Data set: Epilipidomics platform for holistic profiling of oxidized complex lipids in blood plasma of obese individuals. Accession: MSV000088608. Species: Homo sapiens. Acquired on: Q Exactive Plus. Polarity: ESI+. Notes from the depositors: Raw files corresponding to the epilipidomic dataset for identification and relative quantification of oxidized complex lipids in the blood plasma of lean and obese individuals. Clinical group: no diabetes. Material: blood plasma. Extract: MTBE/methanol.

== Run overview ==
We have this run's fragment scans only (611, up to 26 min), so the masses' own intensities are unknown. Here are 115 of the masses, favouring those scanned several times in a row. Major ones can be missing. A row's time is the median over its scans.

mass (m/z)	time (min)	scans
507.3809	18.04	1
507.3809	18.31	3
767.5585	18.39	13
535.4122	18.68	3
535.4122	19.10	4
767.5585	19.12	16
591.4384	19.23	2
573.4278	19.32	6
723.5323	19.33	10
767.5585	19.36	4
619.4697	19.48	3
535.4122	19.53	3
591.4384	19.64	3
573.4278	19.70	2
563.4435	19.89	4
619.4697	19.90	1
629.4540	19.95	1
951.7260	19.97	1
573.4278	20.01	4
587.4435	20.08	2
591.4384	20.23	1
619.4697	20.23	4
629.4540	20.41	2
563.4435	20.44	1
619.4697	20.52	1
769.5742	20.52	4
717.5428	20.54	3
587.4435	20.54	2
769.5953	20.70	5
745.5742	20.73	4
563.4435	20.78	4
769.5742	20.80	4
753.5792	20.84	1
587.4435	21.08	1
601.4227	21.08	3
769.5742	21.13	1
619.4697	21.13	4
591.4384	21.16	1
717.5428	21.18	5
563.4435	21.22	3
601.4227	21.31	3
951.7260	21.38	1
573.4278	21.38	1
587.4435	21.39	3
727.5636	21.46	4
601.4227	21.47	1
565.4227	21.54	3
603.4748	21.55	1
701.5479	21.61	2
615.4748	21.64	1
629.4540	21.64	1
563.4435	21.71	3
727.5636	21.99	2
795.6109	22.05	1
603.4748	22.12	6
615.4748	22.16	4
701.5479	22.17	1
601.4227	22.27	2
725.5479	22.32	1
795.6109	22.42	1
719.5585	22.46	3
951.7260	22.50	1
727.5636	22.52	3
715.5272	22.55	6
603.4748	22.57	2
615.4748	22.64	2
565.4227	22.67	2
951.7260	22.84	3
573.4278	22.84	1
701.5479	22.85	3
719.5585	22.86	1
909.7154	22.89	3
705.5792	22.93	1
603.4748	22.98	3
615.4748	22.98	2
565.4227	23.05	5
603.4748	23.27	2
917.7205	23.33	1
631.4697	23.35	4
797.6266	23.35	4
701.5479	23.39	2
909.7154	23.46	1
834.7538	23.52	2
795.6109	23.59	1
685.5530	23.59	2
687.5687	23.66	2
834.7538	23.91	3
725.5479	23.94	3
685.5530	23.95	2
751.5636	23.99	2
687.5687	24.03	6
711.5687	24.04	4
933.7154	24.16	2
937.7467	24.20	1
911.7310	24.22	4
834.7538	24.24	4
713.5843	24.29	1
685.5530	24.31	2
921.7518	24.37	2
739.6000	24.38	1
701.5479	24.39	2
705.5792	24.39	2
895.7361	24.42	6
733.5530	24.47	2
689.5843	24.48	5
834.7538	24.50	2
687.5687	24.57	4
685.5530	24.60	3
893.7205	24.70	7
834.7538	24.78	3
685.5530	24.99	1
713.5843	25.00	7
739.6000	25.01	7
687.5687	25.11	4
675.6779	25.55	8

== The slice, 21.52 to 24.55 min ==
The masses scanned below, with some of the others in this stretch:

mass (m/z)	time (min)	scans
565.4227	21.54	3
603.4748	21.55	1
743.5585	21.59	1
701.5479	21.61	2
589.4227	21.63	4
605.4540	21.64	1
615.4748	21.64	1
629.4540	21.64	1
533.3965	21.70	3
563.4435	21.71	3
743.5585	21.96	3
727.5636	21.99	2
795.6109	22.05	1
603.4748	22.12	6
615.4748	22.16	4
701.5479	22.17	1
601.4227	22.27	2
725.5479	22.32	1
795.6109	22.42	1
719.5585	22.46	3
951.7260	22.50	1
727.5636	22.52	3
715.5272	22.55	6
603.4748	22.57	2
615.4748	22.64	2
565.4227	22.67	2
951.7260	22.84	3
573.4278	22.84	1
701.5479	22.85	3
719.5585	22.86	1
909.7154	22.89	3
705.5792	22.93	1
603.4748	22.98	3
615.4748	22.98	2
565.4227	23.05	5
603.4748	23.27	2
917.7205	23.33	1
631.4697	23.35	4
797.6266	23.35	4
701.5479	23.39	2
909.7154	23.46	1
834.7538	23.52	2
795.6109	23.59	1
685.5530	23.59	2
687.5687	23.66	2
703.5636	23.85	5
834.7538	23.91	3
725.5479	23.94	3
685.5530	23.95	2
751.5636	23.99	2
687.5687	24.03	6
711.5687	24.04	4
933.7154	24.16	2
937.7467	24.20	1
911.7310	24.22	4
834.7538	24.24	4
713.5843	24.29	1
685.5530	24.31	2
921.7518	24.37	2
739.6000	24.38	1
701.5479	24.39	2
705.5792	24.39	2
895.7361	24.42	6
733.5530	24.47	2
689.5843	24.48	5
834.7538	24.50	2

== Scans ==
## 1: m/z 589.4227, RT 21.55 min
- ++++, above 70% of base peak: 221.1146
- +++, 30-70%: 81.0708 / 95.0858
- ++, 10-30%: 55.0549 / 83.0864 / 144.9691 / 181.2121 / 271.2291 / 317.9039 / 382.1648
By mass alone: 95.0858 C7H11+, 55.0549 C4H7+. Formula: undetermined. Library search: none.

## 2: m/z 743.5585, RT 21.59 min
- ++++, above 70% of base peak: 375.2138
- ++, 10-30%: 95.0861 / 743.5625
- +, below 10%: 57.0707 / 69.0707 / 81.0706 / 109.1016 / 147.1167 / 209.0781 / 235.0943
By mass alone: 109.1016 C8H13+, 95.0861 C7H11+, 81.0706 C6H9+. Formula: undetermined. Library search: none.

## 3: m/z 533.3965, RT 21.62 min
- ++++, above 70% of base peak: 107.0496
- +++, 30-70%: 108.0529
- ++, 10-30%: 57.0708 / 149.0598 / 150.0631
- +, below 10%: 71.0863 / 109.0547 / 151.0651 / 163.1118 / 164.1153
By mass alone: 107.0496 C7H7O+, 71.0863 C5H11+. Formula: undetermined. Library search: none.

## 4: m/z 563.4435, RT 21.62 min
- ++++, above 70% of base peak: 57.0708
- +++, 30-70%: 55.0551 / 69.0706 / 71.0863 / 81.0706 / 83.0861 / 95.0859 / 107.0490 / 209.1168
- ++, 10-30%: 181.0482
C36H60NaO3+; most likely C36H60O3 as [M+Na]+. No structure assigned. (p = 0.74). Likely class: Steroids and steroid derivatives. This scan alone may not settle the call.
Structure candidates for C36H60O3 [M+Na]+, most likely first:
  CC(=O)CCCCCCC(=O)OC1CCC2(C)C(=CCC3C2CCC2(C)C(C(C)CCCC(C)C)CCC32)C1 12%
  CC(C)CCCC(C)C1CCC2C3CC=C4CC(OC(=O)CCCCCCCC=O)CCC4(C)C3CCC12C 11%
  none of these 77%
Peaks:
  55.0551: C4H7+
  57.0708: C4H9+
  69.0706: C5H9+
  71.0863: C5H11+
  81.0706: C6H9+
  83.0861: C6H11+
  95.0859: C7H11+
  107.0490: C7H7O+

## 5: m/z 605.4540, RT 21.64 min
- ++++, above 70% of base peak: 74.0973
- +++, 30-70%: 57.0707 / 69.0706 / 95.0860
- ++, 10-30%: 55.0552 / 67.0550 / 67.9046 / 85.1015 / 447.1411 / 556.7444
By mass alone: 95.0860 C7H11+, 85.1015 C6H13+, 69.0706 C5H9+, 67.0550 C5H7+. Formula: undetermined. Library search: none.

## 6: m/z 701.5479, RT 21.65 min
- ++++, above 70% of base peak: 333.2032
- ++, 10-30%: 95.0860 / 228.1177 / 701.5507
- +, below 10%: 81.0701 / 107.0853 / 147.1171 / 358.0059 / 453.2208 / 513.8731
By mass alone: 147.1171 C11H15+, 95.0860 C7H11+, 81.0701 C6H9+. Formula: undetermined. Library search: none.

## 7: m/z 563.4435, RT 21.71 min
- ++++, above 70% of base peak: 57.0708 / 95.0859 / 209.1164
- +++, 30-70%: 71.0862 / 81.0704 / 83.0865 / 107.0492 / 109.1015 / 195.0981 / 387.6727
C36H60NaO3+; most likely C36H60O3 as [M+Na]+. No structure assigned. (p = 0.73). Likely class: Steroids and steroid derivatives. This scan alone may not settle the call.
Structure candidates for C36H60O3 [M+Na]+, most likely first:
  CC(=O)CCCCCCC(=O)OC1CCC2(C)C(=CCC3C2CCC2(C)C(C(C)CCCC(C)C)CCC32)C1 12%
  CC(C)CCCC(C)C1CCC2C3CC=C4CC(OC(=O)CCCCCCCC=O)CCC4(C)C3CCC12C 11%
  none of these 77%
Peaks:
  57.0708: C4H9+
  71.0862: C5H11+
  81.0704: C6H9+
  83.0865: C6H11+
  95.0859: C7H11+
  107.0492: C7H7O+
  109.1015: C8H13+
  209.1164: C10H18NaO3+

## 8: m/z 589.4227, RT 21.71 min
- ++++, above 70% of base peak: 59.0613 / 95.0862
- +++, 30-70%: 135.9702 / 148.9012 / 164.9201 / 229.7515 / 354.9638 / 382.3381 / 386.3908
Ion formula probably C32H62O7P+. This scan alone may not settle the call.

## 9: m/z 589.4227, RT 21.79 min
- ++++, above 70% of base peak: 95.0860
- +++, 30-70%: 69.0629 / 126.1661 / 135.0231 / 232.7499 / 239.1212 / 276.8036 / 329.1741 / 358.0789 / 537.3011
Ion formula probably C32H62O7P+. This scan alone may not settle the call.

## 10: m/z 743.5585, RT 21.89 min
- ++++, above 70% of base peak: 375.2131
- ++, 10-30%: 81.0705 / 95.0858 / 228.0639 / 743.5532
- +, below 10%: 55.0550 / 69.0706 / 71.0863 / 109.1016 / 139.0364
By mass alone: 109.1016 C8H13+, 95.0858 C7H11+, 81.0705 C6H9+, 69.0706 C5H9+. Formula: undetermined. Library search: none.

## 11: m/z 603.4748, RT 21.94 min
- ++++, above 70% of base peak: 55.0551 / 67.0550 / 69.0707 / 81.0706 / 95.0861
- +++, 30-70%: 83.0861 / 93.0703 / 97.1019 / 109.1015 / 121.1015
By mass alone: 121.1015 C9H13+, 109.1015 C8H13+, 97.1019 C7H13+, 95.0861 C7H11+, 93.0703 C7H9+, 83.0861 C6H11+, 81.0706 C6H9+. Formula: undetermined. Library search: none.

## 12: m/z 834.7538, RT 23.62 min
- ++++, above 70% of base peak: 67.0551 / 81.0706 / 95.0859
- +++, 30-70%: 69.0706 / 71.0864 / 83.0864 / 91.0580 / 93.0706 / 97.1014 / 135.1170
Ion formula C52H100NO6+; adduct and structure open. (p = 0.95). Likely class: Glycerolipids.
Peaks:
  67.0551: C5H7+
  69.0706: C5H9+
  71.0864: C5H11+
  81.0706: C6H9+
  83.0864: C6H11+
  93.0706: C7H9+
  95.0859: C7H11+
  97.1014: C7H13+
  135.1170: C10H15+

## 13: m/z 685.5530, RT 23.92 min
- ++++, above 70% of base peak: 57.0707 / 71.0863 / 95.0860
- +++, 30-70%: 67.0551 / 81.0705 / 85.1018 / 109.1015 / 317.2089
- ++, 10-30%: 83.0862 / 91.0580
C45H74NaO3+; most likely C45H74O3 as [M+Na]+. No structure assigned. (p = 0.74). Likely class: Steroids and steroid derivatives. This scan alone may not settle the call.
Peaks:
  57.0707: C4H9+
  67.0551: C5H7+
  71.0863: C5H11+
  81.0705: C6H9+
  83.0862: C6H11+
  85.1018: C6H13+
  95.0860: C7H11+
  109.1015: C8H13+

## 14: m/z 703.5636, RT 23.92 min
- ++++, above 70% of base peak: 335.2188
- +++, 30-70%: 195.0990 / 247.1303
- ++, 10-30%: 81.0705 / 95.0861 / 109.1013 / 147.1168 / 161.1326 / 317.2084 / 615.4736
Ion formula probably C45H76NaO4+.

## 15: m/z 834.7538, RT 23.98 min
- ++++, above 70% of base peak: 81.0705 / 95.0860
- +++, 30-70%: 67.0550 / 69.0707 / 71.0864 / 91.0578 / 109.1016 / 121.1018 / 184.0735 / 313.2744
By mass alone: 121.1018 C9H13+, 109.1016 C8H13+, 95.0860 C7H11+, 81.0705 C6H9+. Formula: undetermined. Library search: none.

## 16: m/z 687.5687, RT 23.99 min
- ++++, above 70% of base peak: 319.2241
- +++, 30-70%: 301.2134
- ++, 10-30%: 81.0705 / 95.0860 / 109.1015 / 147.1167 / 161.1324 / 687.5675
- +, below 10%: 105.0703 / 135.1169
Ion formula probably C45H76NaO3+.

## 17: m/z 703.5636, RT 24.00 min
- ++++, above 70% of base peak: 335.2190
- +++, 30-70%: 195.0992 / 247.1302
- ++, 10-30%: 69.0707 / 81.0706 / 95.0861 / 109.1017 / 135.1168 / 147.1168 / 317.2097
Ion formula probably C45H76NaO4+. (p = 0.71).
Peaks:
  69.0707: C5H9+
  81.0706: C6H9+
  95.0861: C7H11+
  109.1017: C8H13+
  135.1168: C10H15+
  147.1168: C11H15+
  195.0992: C9H16NaO3+
  317.2097: C18H30NaO3+

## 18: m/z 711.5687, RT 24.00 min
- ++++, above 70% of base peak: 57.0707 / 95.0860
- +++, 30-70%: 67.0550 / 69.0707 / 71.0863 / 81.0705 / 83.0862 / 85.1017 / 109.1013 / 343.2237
By mass alone: 109.1013 C8H13+, 95.0860 C7H11+, 85.1017 C6H13+, 83.0862 C6H11+, 81.0705 C6H9+, 71.0863 C5H11+, 67.0550 C5H7+. Formula: undetermined. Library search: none.

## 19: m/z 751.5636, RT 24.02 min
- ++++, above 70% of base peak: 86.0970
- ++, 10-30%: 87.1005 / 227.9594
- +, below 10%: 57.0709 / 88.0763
By mass alone: 88.0763 C4H10NO+, 86.0970 C5H12N+. Formula: undetermined. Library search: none.

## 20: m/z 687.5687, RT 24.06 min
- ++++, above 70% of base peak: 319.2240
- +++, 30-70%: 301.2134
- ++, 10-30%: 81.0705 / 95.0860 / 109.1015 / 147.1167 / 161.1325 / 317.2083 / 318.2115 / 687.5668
C45H76NaO3+; most likely C45H76O3 as [M+Na]+. No structure assigned.

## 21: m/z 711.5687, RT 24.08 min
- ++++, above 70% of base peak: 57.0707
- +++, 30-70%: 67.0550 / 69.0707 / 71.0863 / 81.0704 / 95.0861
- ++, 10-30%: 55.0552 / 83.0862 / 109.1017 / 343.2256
By mass alone: 109.1017 C8H13+, 95.0861 C7H11+, 83.0862 C6H11+, 81.0704 C6H9+. Formula: undetermined. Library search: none.

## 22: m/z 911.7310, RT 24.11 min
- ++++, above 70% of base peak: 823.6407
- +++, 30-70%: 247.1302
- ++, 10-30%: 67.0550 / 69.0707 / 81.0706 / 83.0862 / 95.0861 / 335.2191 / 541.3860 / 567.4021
By mass alone: 95.0861 C7H11+, 83.0862 C6H11+, 81.0706 C6H9+. Formula: undetermined. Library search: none.

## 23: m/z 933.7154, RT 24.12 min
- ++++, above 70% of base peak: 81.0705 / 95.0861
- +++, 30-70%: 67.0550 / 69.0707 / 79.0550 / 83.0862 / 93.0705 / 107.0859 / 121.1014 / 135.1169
By mass alone: 121.1014 C9H13+, 107.0859 C8H11+, 95.0861 C7H11+, 93.0705 C7H9+, 83.0862 C6H11+, 81.0705 C6H9+, 79.0550 C6H7+. Formula: undetermined. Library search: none.

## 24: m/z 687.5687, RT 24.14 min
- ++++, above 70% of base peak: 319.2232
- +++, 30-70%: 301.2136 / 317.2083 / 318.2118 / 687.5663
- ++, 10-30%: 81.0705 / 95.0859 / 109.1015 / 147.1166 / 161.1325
C45H76NaO3+; most likely C45H76O3 as [M+Na]+. No structure assigned.

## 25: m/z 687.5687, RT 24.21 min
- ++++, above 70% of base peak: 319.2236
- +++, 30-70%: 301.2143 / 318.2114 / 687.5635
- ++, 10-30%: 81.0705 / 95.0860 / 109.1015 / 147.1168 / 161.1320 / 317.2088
C45H76NaO3+; most likely C45H76O3 as [M+Na]+. No structure assigned.

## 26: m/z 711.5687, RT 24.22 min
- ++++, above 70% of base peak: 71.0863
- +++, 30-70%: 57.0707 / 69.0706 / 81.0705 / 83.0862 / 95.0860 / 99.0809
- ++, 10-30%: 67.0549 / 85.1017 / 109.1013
By mass alone: 109.1013 C8H13+, 99.0809 C6H11O+, 95.0860 C7H11+, 85.1017 C6H13+, 83.0862 C6H11+, 81.0705 C6H9+, 69.0706 C5H9+, 67.0549 C5H7+. Formula: undetermined. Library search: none.

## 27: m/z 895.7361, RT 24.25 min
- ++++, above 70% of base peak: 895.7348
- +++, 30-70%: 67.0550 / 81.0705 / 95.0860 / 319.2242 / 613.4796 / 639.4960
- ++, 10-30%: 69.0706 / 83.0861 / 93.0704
Ion formula C55H100NaO7+; adduct and structure open. (p = 0.94). Likely class: Glycerolipids.
Peaks:
  67.0550: C5H7+
  69.0706: C5H9+
  81.0705: C6H9+
  83.0861: C6H11+
  93.0704: C7H9+
  95.0860: C7H11+
  895.7348: C55H100NaO7+ (precursor)

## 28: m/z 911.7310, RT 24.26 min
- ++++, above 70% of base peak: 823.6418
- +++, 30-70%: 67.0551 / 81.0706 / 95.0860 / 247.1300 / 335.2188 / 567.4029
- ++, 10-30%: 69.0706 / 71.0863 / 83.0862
Ion formula probably C55H100NaO8+. This scan alone may not settle the call. (p = 0.90).
Peaks:
  67.0551: C5H7+
  69.0706: C5H9+
  71.0863: C5H11+
  81.0706: C6H9+
  83.0862: C6H11+
  95.0860: C7H11+
  567.4029: C34H56NaO5+

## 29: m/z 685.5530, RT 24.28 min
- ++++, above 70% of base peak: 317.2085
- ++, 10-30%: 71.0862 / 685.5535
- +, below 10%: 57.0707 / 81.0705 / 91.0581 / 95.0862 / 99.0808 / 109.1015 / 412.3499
Ion formula probably C45H74NaO3+.

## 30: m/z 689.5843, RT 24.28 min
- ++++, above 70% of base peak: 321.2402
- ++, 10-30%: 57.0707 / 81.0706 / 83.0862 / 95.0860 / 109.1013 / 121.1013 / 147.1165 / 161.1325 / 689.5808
Ion formula probably C45H78NaO3+. (p = 0.82). Likely class: Steroids and steroid derivatives.
Peaks:
  57.0707: C4H9+
  81.0706: C6H9+
  83.0862: C6H11+
  95.0860: C7H11+
  109.1013: C8H13+
  121.1013: C9H13+
  147.1165: C11H15+
  161.1325: C12H17+
  689.5808: C45H78NaO3+ (precursor)

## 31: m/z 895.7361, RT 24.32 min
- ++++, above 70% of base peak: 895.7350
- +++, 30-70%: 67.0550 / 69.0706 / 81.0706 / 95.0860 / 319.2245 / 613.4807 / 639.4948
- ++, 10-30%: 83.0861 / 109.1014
Ion formula probably C55H100NaO7+.
Peaks:
  67.0550: C5H7+
  69.0706: C5H9+
  81.0706: C6H9+
  83.0861: C6H11+
  95.0860: C7H11+
  109.1014: C8H13+
  895.7350: C55H100NaO7+ (precursor)

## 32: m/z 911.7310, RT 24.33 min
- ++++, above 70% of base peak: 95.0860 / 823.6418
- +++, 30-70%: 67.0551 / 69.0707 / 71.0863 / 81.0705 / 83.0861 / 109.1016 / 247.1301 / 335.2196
Ion formula probably C55H100NaO8+. This scan alone may not settle the call. (p = 0.90).
Peaks:
  67.0551: C5H7+
  69.0707: C5H9+
  71.0863: C5H11+
  81.0705: C6H9+
  83.0861: C6H11+
  95.0860: C7H11+
  109.1016: C8H13+

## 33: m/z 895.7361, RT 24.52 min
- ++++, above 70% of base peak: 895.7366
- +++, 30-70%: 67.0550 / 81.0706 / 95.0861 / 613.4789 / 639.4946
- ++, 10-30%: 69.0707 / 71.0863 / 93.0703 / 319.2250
Ion formula probably C55H100NaO7+.
Peaks:
  67.0550: C5H7+
  69.0707: C5H9+
  71.0863: C5H11+
  81.0706: C6H9+
  93.0703: C7H9+
  95.0861: C7H11+
  319.2250: C18H32NaO3+
  895.7366: C55H100NaO7+ (precursor)

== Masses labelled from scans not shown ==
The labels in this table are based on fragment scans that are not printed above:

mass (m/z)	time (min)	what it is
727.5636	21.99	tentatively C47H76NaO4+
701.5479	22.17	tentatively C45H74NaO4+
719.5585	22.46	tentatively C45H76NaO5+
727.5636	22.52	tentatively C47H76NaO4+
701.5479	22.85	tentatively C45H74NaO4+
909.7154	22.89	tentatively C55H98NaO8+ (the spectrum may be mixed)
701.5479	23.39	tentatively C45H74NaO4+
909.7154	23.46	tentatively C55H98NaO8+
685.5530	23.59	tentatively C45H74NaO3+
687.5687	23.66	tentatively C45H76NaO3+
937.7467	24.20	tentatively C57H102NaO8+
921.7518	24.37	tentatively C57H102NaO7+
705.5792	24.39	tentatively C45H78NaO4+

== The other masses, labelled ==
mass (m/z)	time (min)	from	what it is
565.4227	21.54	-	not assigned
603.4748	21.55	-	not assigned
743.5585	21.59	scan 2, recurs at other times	not assigned (perhaps background, or a peak's tail)
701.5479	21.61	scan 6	not assigned
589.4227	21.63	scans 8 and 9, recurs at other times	tentatively C32H62O7P+ (perhaps background, or a peak's tail)
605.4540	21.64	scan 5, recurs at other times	not assigned (perhaps background, or a peak's tail)
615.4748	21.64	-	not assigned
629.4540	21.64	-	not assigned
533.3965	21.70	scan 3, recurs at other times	not assigned (perhaps background, or a peak's tail)
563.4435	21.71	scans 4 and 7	probably C36H60O3 [M+Na]+
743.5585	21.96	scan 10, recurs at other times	not assigned (perhaps background, or a peak's tail)
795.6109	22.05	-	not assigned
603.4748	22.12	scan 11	not assigned
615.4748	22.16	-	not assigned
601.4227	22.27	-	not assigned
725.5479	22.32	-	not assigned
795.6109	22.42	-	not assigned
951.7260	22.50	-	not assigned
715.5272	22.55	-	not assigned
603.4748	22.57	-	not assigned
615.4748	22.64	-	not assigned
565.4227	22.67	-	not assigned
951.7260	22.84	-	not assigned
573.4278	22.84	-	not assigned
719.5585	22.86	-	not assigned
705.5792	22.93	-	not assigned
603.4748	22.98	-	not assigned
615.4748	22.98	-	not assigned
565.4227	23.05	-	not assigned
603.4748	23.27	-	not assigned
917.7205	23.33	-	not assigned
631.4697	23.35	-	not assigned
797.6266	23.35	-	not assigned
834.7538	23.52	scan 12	C52H100NO6+
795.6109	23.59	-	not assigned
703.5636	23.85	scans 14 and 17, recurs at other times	tentatively C45H76NaO4+ (perhaps background, or a peak's tail)
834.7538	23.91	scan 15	not assigned
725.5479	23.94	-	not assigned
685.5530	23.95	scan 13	probably C45H74O3 [M+Na]+
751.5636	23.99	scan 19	not assigned
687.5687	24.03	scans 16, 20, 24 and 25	probably C45H76O3 [M+Na]+
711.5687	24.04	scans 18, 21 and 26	not assigned
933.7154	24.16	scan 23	not assigned
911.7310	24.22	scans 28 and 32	tentatively C55H100NaO8+
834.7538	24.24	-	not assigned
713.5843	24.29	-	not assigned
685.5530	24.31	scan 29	tentatively C45H74NaO3+
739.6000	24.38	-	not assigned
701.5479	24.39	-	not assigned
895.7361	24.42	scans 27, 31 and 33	C55H100NaO7+
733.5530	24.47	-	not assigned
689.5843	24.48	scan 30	tentatively C45H78NaO3+
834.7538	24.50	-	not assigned